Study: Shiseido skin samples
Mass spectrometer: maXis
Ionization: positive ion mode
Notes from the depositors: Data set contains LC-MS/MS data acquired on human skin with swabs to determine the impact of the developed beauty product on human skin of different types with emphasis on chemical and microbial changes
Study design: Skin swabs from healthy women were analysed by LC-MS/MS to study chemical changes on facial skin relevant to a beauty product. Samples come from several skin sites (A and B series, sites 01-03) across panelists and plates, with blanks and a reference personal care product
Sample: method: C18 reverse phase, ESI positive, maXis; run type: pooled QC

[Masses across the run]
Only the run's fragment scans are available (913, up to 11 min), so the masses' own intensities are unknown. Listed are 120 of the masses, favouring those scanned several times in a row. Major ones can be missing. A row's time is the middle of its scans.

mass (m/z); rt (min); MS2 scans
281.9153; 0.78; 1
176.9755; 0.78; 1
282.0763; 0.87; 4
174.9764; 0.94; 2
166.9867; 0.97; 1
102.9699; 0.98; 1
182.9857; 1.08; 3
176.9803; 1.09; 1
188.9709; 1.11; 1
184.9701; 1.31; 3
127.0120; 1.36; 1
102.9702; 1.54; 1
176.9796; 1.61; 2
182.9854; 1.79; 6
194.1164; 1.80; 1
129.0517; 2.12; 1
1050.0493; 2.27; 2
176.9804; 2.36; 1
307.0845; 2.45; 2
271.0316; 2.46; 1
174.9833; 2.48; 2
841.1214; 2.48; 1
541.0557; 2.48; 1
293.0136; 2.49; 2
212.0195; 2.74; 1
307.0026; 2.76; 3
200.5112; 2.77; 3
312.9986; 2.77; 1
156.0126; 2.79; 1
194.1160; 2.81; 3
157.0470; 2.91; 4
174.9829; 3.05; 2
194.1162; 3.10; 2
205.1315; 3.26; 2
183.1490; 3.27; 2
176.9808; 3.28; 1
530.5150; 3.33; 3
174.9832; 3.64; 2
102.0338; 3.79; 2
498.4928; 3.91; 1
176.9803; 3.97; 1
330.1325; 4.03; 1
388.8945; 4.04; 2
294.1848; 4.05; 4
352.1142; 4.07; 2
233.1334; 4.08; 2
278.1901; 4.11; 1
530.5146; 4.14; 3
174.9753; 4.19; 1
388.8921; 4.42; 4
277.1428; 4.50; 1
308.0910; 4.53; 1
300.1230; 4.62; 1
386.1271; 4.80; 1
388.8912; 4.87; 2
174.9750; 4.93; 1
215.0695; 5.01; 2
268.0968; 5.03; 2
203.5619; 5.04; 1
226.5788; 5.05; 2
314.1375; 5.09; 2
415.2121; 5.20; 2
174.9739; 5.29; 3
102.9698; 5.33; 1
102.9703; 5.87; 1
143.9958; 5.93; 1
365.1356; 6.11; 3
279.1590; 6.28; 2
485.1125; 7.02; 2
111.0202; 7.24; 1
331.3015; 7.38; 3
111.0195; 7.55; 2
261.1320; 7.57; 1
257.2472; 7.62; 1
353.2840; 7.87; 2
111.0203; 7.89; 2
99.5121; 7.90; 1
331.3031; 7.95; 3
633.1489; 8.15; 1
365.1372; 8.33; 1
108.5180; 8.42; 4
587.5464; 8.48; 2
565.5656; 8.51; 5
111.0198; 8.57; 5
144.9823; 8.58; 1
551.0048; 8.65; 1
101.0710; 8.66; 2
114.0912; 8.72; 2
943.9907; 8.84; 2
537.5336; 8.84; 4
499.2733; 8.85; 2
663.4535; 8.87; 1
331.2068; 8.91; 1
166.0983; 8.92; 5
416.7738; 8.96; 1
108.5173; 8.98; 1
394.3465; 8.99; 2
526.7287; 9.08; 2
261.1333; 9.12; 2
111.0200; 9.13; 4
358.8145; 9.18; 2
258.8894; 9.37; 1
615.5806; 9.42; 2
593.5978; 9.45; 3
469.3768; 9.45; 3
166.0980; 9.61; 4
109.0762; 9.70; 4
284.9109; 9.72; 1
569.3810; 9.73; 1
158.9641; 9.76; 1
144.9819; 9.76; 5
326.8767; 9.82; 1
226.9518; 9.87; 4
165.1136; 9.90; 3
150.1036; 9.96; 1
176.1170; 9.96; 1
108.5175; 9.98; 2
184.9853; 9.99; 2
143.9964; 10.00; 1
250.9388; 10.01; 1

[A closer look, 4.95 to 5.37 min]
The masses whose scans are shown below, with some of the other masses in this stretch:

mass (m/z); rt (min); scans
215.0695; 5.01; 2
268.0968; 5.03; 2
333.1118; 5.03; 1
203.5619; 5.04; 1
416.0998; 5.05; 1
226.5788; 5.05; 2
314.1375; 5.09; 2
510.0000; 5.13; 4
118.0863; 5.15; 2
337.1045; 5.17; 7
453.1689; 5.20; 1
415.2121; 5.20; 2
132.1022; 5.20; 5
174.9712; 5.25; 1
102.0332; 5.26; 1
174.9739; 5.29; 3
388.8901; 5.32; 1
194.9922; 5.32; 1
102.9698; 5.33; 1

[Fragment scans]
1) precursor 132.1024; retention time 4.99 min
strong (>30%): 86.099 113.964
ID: Composition C6H14NO2+; not identified further. A better scan would help confirm this.

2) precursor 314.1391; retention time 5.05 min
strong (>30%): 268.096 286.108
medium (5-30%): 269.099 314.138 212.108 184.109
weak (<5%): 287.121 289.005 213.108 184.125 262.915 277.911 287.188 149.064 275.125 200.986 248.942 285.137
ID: [M+H]+ of C18H19NO4, probably Coumarin 314, CCOC(=O)c1cc2cc3c4c(c2oc1=O)CCCN4CCC3. (p = 0.87).
Peaks: 314.138: precursor; 286.108: C16H16NO4+ (C2H4 lost); 268.096: C16H14NO3+ (C2H6O lost); 212.108: C14H14NO+ (C4H6O3 lost)
Structure candidates for C18H19NO4 [M+H]+, most likely first: 87% Coumarin 314, CCOC(=O)c1cc2cc3c4c(c2oc1=O)CCCN4CCC3; 13% other

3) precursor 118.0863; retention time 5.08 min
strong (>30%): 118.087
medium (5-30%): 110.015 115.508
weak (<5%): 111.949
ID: Best ion formula, uncertain: C5H12NO2+. A better scan would help confirm this.

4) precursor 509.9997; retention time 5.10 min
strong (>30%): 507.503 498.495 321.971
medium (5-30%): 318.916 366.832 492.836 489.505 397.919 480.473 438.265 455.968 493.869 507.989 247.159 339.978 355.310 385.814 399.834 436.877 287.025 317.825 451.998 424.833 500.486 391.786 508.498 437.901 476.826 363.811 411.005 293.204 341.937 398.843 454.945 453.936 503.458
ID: Losses from the precursor: 3 H2O to 455.968, C4H8 to 453.936. No confident formula. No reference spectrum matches.

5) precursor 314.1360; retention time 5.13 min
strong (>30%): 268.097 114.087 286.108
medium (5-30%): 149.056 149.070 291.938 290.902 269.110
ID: [M+H]+ of C18H19NO4; best candidate, uncertain: Coumarin 314, CCOC(=O)c1cc2cc3c4c(c2oc1=O)CCCN4CCC3.

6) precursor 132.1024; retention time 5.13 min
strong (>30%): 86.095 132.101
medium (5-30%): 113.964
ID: C6H14NO2+; most likely C6H13NO2 as [M+H]+. No structure assigned. (p = 0.99).
Peaks: 132.101: precursor; 86.095: C5H12N+ (CH2O2 lost)
Structure candidates for C6H13NO2 [M+H]+, most likely first: 25% Leucine, CC(C)CC(N)C(=O)O; 11% Isoleucine, CCC(C)C(N)C(=O)O; 64% other

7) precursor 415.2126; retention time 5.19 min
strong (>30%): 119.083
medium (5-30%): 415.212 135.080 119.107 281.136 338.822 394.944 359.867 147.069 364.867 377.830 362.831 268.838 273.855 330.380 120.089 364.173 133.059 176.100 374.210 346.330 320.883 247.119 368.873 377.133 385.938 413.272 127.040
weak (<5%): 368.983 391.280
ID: Best ion formula, uncertain: C24H31O6+. A better scan would help confirm this. Some main peaks are unassigned, so the spectrum may be mixed.

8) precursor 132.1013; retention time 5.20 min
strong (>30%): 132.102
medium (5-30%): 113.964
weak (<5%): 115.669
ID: Composition C6H14NO2+; not identified further. A better scan would help confirm this.

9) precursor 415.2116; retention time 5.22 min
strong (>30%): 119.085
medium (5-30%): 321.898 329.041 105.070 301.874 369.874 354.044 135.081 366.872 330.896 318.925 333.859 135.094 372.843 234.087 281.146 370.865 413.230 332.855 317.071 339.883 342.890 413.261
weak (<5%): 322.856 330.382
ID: Best ion formula, uncertain: C24H31O6+.

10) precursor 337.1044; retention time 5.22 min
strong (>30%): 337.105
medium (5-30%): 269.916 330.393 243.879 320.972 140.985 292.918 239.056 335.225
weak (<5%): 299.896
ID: Best ion formula, uncertain: C18H18NaO5+. This ion alone may not settle the call.

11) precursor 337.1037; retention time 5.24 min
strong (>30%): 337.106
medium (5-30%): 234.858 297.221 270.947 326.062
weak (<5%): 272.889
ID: Best ion formula, uncertain: C18H18NaO5+. This ion alone may not settle the call.

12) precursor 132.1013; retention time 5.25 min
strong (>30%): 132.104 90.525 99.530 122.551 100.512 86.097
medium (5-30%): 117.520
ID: Composition C6H14NO2+; not identified further. A better scan would help confirm this. Some main peaks are unassigned, so the spectrum may be mixed.

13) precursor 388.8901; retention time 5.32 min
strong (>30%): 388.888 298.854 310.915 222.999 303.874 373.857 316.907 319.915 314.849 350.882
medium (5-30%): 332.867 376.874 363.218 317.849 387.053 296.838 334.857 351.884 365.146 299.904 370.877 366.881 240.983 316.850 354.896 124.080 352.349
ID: Losses from the precursor: H2O to 370.877, 3 H2O to 334.857. No confident formula. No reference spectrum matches.

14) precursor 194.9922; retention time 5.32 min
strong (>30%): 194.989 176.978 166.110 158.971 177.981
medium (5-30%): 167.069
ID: Reads as inorganic or metal-containing ion. A better scan would help confirm this. (p = 0.77)

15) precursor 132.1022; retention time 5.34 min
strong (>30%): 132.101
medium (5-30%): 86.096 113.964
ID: C6H14NO2+; most likely C6H13NO2 as [M+H]+. No structure assigned. (p = 0.99).
Peaks: 132.101: precursor; 86.096: C5H12N+ (CH2O2 lost)
Structure candidates for C6H13NO2 [M+H]+, most likely first: 25% Leucine, CC(C)CC(N)C(=O)O; 11% Isoleucine, CCC(C)C(N)C(=O)O; 64% other

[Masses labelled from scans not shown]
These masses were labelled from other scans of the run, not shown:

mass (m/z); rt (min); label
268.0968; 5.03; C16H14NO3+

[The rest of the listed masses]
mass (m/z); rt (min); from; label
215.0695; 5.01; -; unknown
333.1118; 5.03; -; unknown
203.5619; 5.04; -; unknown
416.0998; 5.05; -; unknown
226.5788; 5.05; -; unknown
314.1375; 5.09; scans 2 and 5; likely Coumarin 314, C18H19NO4 [M+H]+, usually a lab contaminant
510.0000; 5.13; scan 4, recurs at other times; unknown (perhaps background, or a peak's tail)
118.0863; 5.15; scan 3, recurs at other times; tentatively C5H12NO2+ (perhaps background, or a peak's tail)
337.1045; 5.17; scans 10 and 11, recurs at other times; tentatively C18H18NaO5+ (perhaps background, or a peak's tail)
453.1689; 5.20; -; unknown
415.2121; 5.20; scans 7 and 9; tentatively C24H31O6+ (the spectrum may be mixed)
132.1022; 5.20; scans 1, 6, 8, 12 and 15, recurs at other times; probably C6H13NO2 [M+H]+ (perhaps background, or a peak's tail)
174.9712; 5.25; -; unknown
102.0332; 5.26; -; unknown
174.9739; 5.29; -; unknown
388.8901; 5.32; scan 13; unknown
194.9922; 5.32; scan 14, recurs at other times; probably an inorganic or metal-containing ion (perhaps background, or a peak's tail)
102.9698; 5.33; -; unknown